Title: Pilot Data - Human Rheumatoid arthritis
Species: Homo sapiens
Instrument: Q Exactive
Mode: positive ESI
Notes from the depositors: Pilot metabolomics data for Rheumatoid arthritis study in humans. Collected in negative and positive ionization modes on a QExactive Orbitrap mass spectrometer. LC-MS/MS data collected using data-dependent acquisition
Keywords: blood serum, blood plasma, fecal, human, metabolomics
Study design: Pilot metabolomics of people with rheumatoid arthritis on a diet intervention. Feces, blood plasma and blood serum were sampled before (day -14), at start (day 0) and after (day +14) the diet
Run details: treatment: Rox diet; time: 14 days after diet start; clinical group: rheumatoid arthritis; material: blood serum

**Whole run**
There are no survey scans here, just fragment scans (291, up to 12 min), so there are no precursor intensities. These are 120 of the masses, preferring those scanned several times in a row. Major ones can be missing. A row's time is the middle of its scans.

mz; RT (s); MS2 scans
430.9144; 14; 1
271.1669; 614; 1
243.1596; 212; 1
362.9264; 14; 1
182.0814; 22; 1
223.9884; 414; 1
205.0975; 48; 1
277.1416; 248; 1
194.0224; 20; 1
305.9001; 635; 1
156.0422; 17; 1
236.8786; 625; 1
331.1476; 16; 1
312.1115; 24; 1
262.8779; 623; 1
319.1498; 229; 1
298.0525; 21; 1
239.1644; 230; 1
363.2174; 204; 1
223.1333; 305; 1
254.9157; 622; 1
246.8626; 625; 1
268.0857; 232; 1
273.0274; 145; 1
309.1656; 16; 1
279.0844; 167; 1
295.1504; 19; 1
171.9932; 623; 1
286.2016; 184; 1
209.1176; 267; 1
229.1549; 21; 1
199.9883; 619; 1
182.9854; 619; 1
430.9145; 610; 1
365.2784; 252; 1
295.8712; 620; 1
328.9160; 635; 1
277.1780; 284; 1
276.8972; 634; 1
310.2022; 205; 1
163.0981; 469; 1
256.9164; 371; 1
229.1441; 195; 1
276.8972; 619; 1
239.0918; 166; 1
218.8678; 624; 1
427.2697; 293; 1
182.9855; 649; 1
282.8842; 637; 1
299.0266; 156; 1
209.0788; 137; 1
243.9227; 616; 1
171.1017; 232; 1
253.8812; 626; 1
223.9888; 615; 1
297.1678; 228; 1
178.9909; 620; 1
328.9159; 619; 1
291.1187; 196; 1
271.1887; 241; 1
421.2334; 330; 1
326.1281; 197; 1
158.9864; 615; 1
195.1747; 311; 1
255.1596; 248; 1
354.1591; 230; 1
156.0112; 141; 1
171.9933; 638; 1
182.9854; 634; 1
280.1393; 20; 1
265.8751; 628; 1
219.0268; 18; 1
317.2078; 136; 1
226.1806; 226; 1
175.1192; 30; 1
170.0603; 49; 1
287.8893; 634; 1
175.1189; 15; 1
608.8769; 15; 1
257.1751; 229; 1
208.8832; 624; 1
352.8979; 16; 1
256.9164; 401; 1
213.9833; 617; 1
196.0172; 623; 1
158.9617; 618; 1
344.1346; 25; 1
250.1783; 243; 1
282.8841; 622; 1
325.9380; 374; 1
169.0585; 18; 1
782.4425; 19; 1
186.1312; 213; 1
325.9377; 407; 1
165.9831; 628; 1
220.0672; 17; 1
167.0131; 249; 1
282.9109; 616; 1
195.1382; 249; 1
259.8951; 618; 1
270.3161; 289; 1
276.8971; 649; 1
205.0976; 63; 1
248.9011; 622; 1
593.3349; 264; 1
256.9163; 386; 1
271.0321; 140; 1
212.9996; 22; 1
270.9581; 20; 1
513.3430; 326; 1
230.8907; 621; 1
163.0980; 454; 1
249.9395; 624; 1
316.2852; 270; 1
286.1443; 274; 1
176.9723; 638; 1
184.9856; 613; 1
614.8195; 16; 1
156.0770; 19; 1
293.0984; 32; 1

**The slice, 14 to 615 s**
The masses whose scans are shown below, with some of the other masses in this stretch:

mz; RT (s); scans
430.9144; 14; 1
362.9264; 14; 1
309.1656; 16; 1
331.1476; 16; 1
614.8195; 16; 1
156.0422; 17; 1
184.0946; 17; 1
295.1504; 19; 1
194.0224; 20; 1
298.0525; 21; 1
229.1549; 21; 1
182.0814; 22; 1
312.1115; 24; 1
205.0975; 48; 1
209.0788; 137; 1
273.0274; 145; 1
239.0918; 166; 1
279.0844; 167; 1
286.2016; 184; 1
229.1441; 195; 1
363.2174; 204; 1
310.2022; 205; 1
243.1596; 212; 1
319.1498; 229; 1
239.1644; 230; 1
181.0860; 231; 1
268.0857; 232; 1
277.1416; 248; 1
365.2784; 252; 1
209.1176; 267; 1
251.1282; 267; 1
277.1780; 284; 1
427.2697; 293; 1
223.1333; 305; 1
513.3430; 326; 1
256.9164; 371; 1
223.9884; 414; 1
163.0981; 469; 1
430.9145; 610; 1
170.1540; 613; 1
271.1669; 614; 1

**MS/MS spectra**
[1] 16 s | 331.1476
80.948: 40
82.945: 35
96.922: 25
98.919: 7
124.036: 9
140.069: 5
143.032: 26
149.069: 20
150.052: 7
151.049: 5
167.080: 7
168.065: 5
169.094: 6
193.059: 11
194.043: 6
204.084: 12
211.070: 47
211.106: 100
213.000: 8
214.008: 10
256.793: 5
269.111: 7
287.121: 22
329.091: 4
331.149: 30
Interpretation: Likely formula C12H24N2O7 ([M+Na]+, ion C12H24N2NaO7+). Another ion of the same compound would help confirm this.
Peaks: 331.149: C12H24N2NaO7+ precursor; 287.121: C10H20N2NaO6+ loss of C2H4O; 269.111: C10H18N2NaO5+ loss of C2H6O2; 211.106: C8H16N2NaO3+; 204.084: C6H15NNaO5+; 169.094: C6H14N2NaO2+; 168.065: C8H10NO3+; 167.080: C6H12N2NaO2+; 151.049: C5H8N2NaO2+; 150.052: C6H9NNaO2+; 149.069: C6H10N2NaO+; 143.032: C4H8NaO4+; 140.069: C5H11NNaO2+; 124.036: C4H7NNaO2+

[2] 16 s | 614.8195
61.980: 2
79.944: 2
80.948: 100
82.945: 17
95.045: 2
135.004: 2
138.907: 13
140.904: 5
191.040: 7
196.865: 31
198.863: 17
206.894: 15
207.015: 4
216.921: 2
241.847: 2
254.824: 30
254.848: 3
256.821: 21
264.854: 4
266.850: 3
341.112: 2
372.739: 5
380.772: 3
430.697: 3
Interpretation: Reads as inorganic or metal-containing ion.

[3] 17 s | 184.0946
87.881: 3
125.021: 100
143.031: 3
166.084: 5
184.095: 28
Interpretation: The ion is C7H15NNaO3+.
Ranked candidates for C7H16NO3 [M+Na]+: Carnitine, C[N+](C)(C)CC(O)CC(=O)O, p=0.45; none of these, p=0.55
Peaks: 184.095: C7H15NNaO3+ precursor; 166.084: C7H13NNaO2+ loss of H2O; 125.021: C4H6NaO3+ loss of C3H9N

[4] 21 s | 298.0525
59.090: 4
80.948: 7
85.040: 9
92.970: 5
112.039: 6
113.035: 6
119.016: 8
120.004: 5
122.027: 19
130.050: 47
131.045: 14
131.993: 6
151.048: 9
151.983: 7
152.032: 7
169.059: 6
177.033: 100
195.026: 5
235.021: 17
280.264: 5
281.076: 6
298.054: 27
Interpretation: Likely Cystinylglycine, NC(CSSCC(N)C(=O)NCC(=O)O)C(=O)O or a close isomer (C8H15N3O5S2, [M+H]+). Class: Carboxylic acids and derivatives.
Peaks: 298.054: C8H16N3O5S2+ precursor; 235.021: C7H11N2O3S2+ loss of CH5NO2; 195.026: C5H11N2O2S2+; 177.033: C5H9N2O3S+; 152.032: C3H10N3S2+; 151.983: C3H6NO2S2+; 131.045: C4H7N2O3+; 130.050: C5H8NO3+; 122.027: C3H8NO2S+; 119.016: C4H7O2S+; 113.035: C4H5N2O2+; 112.039: C5H6NO2+; 85.040: C3H5N2O+

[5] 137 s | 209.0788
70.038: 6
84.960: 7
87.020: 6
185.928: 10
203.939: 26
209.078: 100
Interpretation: The ion is C9H14NaO4+. Another ion of the same compound would help confirm this.

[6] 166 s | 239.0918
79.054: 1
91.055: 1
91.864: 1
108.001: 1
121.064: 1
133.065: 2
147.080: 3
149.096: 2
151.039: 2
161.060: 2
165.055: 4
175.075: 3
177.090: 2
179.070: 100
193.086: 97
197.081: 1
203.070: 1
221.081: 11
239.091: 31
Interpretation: Likely formula C12H14O5 ([M+H]+, ion C12H15O5+).
Ranked candidates for C12H14O5 [M+H]+: 3-carboxy-4-methyl-5-propylene-2-furanpropanoic acid, CC=Cc1oc(CCC(=O)O)c(C(=O)O)c1C, p=0.40; 3,4-dimethyl-5-carboxyethyl-2-furanacrylic acid, Cc1c(C=CC(=O)O)oc(CCC(=O)O)c1C, p=0.05; none of these, p=0.55
Peaks: 239.091: C12H15O5+ precursor; 221.081: C12H13O4+ loss of H2O; 193.086: C11H13O3+ loss of CH2O2; 179.070: C10H11O3+ loss of C2H4O2; 165.055: C9H9O3+ loss of C3H6O2

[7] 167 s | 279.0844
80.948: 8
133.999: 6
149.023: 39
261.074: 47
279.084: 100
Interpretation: The ion is C12H16NaO6+.
Peaks: 279.084: C12H16NaO6+ precursor; 261.074: C12H14NaO5+ loss of H2O; 149.023: C8H5O3+

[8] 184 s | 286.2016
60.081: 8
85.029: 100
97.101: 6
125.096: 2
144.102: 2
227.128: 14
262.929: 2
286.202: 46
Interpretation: The ion is C15H28NO4+. Class: Fatty Acyls.
Peaks: 286.202: C15H28NO4+ precursor; 227.128: C12H19O4+ loss of C3H9N; 97.101: C7H13+; 85.029: C4H5O2+; 60.081: C3H10N+

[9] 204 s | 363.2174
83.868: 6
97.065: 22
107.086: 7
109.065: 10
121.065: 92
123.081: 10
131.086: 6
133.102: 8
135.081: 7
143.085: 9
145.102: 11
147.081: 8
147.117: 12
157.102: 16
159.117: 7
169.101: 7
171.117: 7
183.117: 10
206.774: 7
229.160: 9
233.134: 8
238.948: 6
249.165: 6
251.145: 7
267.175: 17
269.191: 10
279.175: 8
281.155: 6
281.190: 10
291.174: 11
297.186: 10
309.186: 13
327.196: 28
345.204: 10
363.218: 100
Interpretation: [M+H]+ of C21H30O5. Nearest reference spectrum Hydrocortisone, CC12CCC(=O)C=C1CCC1C2C(O)CC2(C)C1CCC2(O)C(=O)CO; the fit is partial, so an isomer is as likely.
Peaks: 363.218: C21H31O5+ precursor; 327.196: C21H27O3+ loss of 2 H2O; 309.186: C21H25O2+ loss of 3 H2O; 297.186: C20H25O2+; 291.174: C21H23O+; 281.190: C20H25O+; 279.175: C20H23O+; 269.191: C19H25O+ loss of C2H6O4; 267.175: C19H23O+; 249.165: C19H21+; 183.117: C14H15+; 171.117: C13H15+; 169.101: C13H13+; 159.117: C12H15+; 157.102: C12H13+; 147.117: C11H15+; 147.081: C10H11O+; 145.102: C11H13+; 135.081: C9H11O+; 131.086: C10H11+; 123.081: C8H11O+; 121.065: C8H9O+; 109.065: C7H9O+; 97.065: C6H9O+

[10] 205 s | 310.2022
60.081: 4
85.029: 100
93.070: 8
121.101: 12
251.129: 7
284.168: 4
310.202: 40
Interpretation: acylcarnitine; CAR 10:3; C17H27NO4; [M+H]+.
Peaks: 310.202: C17H28NO4+ precursor; 251.129: C14H19O4+ loss of C3H9N; 121.101: C9H13+; 93.070: C7H9+; 85.029: C4H5O2+

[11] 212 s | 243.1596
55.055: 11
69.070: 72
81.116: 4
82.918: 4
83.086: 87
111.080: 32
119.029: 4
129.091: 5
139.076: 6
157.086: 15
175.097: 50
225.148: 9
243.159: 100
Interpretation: Likely formula C13H22O4 ([M+H]+, ion C13H23O4+).
Ranked candidates for C13H22O4 [M+H]+: 1,7-dioxacyclopentadecane-8,15-dione, O=C1CCCCCCC(=O)OCCCCCO1, p=0.23; 3,3-dimethyl-1,5-dioxacyclotridecane-6,13-dione, CC1(C)COC(=O)CCCCCCC(=O)OC1, p=0.16; 2,4-dimethyl-1,5-dioxacyclotridecane-6,13-dione, CC1CC(C)OC(=O)CCCCCCC(=O)O1, p=0.07; 2,2-dimethyl-1,5-dioxacyclotridecane-6,13-dione, CC1(C)CCOC(=O)CCCCCCC(=O)O1, p=0.04; none of these, p=0.50
Peaks: 243.159: C13H23O4+ precursor; 225.148: C13H21O3+ loss of H2O; 175.097: C8H15O4+ loss of C5H8; 157.086: C8H13O3+ loss of C5H10O; 139.076: C8H11O2+; 129.091: C7H13O2+; 111.080: C7H11O+; 83.086: C6H11+; 69.070: C5H9+; 55.055: C4H7+

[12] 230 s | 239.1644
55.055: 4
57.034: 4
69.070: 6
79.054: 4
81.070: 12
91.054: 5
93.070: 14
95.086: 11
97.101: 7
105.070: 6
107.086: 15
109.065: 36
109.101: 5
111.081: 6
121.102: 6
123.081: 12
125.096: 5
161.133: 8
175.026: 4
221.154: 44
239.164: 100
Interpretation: Likely formula C14H22O3 ([M+H]+, ion C14H23O3+). A better scan would help confirm this.
Peaks: 239.164: C14H23O3+ precursor; 221.154: C14H21O2+ loss of H2O; 161.133: C12H17+ loss of C2H6O3; 125.096: C8H13O+; 123.081: C8H11O+; 121.102: C9H13+; 111.081: C7H11O+; 109.101: C8H13+; 109.065: C7H9O+; 107.086: C8H11+; 105.070: C8H9+; 97.101: C7H13+; 95.086: C7H11+; 93.070: C7H9+; 91.054: C7H7+; 81.070: C6H9+; 79.054: C6H7+; 69.070: C5H9+; 57.034: C3H5O+; 55.055: C4H7+

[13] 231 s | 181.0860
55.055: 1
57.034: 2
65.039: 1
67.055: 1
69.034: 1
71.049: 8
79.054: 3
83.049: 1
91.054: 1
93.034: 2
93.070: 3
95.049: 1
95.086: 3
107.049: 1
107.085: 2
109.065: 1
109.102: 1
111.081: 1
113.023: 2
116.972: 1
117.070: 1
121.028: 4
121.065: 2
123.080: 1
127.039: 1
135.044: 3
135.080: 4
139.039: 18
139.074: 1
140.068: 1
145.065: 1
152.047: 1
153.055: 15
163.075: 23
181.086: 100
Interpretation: Likely formula C10H12O3 ([M+H]+, ion C10H13O3+).
Ranked candidates for C10H12O3 [M+H]+: 1-(2,4-Dihydroxyphenyl)-1-butanone, CCCC(=O)c1ccc(O)cc1O, p=0.07; 4-hydroxy-6-[(E)-pent-1-enyl]pyran-2-one, CCCC=Cc1cc(O)cc(=O)o1, p=0.05; none of these, p=0.88
Peaks: 181.086: C10H13O3+ precursor; 163.075: C10H11O2+ loss of H2O; 153.055: C8H9O3+ loss of C2H4; 139.039: C7H7O3+ loss of C3H6; 135.080: C9H11O+ loss of CH2O2; 135.044: C8H7O2+ loss of C2H6O; 127.039: C6H7O3+ loss of C4H6; 121.065: C8H9O+ loss of C2H4O2; 121.028: C7H5O2+ loss of C3H8O; 113.023: C5H5O3+ loss of C5H8; 107.085: C8H11+ loss of C2H2O3; 107.049: C7H7O+ loss of C3H6O2; 95.086: C7H11+ loss of C3H2O3; 93.070: C7H9+ loss of C3H4O3; 93.034: C6H5O+ loss of C4H8O2; 91.054: C7H7+ loss of C3H6O3; 79.054: C6H7+; 71.049: C4H7O+; 67.055: C5H7+; 57.034: C3H5O+

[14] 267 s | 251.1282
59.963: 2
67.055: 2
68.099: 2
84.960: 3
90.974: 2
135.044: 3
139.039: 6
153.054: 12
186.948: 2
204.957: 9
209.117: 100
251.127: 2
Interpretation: The ion is C14H19O4+.
Ranked candidates: CCCCCc1oc(CCC(=O)O)c(C(=O)O)c1C as [M+H-H2O]+, p=0.12; (7-methoxy-2,2-dimethyl-3,4-dihydrochromen-6-yl) acetate, COc1cc2c(cc1OC(C)=O)CCC(C)(C)O2 as [M+H]+, p=0.10; none of these, p=0.78
Peaks: 251.127: C14H19O4+ precursor; 209.117: C12H17O3+ loss of C2H2O; 153.054: C8H9O3+ loss of C6H10O; 139.039: C7H7O3+

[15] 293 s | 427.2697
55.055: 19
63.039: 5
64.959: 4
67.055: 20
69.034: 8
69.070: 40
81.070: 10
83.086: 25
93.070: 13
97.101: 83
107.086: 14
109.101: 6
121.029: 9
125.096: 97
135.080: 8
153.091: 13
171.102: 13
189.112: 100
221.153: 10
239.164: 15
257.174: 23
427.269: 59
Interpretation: Tentative composition C23H39O7+.
Peaks: 427.269: C23H39O7+ precursor; 257.174: C14H25O4+; 239.164: C14H23O3+; 221.153: C14H21O2+; 189.112: C9H17O4+; 171.102: C9H15O3+; 153.091: C9H13O2+; 135.080: C9H11O+; 125.096: C8H13O+; 121.029: C7H5O2+; 109.101: C8H13+; 107.086: C8H11+; 97.101: C7H13+; 93.070: C7H9+; 83.086: C6H11+; 81.070: C6H9+; 69.070: C5H9+; 69.034: C4H5O+; 67.055: C5H7+; 55.055: C4H7+

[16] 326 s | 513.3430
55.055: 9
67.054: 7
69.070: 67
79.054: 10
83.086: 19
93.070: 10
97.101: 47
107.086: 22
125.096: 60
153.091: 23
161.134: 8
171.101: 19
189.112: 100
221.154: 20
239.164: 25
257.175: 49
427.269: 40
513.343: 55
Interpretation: Likely formula C28H48O8 ([M+H]+, ion C28H49O8+).
Ranked candidates: CC1(C)COC(=O)CCCCCCCC(=O)OCC(C)(C)COC(=O)CCCCCCCC(=O)OC1 as [M+H]+ (in silico), p=0.08; 1,7-dioxacyclohexadecane-8,16-dione, O=C1CCCCCCCC(=O)OCCCCCO1 as [2M+H]+, p=0.06; 3,3-dimethyl-1,5-dioxacyclotetradecane-6,14-dione, CC1(C)COC(=O)CCCCCCCC(=O)OC1 as [2M+H]+, p=0.04; O=C1CCCCCCCC(=O)OCCCCCOC(=O)CCCCCCCC(=O)OCCCCCO1 as [M+H]+ (in silico), p=0.03; none of these, p=0.79
Peaks: 513.343: C28H49O8+ precursor; 427.269: C23H39O7+ loss of C5H10O; 257.175: C14H25O4+; 239.164: C14H23O3+; 221.154: C14H21O2+; 189.112: C9H17O4+; 171.101: C9H15O3+; 153.091: C9H13O2+; 125.096: C8H13O+; 107.086: C8H11+; 97.101: C7H13+; 93.070: C7H9+; 83.086: C6H11+; 79.054: C6H7+; 69.070: C5H9+; 67.054: C5H7+; 55.055: C4H7+

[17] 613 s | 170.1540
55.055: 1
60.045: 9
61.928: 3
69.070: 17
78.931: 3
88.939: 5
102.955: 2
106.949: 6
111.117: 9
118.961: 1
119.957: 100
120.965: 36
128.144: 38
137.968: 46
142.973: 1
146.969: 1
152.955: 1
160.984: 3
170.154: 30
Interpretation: The ion is C10H20NO+. A better scan would help confirm this. Some main peaks are unassigned, so the spectrum may be mixed.

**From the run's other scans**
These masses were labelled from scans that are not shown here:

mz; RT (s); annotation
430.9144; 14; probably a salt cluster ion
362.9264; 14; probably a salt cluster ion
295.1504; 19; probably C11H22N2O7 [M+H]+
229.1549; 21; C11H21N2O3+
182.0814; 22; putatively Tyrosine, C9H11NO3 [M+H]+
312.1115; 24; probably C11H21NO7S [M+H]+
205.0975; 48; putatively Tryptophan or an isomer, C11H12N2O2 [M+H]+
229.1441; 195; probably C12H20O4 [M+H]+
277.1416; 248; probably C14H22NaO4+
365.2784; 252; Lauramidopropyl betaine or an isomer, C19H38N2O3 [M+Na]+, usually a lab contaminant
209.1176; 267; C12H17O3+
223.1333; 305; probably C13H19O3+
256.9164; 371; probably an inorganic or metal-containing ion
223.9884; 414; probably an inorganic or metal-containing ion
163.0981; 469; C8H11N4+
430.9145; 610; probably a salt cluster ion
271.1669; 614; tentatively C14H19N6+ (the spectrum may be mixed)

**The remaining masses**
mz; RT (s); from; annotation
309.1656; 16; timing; probably [M+H]+ of the molecule that gives 331.1476 (C12H24N2O7)
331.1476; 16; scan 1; probably C12H24N2O7 [M+Na]+
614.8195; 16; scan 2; probably an inorganic or metal-containing ion
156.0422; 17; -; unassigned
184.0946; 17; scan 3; C7H15NNaO3+
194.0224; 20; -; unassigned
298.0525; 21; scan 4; likely Cystinylglycine or an isomer, C8H15N3O5S2 [M+H]+
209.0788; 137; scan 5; probably C9H14NaO4+
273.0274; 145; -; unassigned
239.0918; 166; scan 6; probably C12H14O5 [M+H]+
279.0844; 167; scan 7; C12H16NaO6+
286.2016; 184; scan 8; C15H28NO4+
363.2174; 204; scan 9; tentatively Hydrocortisone or an isomer, C21H30O5 [M+H]+
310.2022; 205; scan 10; CAR 10:3, C17H27NO4 [M+H]+
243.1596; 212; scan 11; probably C13H22O4 [M+H]+
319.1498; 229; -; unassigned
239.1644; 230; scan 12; probably C14H22O3 [M+H]+
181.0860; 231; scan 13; probably C10H12O3 [M+H]+
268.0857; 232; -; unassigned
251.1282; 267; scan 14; C14H19O4+
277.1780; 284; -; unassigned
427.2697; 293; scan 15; tentatively C23H39O7+
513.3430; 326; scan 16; probably C28H48O8 [M+H]+
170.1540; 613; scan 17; probably C10H20NO+ (the spectrum may be mixed)

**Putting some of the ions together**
- At 16 s, 2 masses probably come from one molecule, C12H24N2O7: 331.1476 [M+Na]+ and 309.1656 [M+H]+.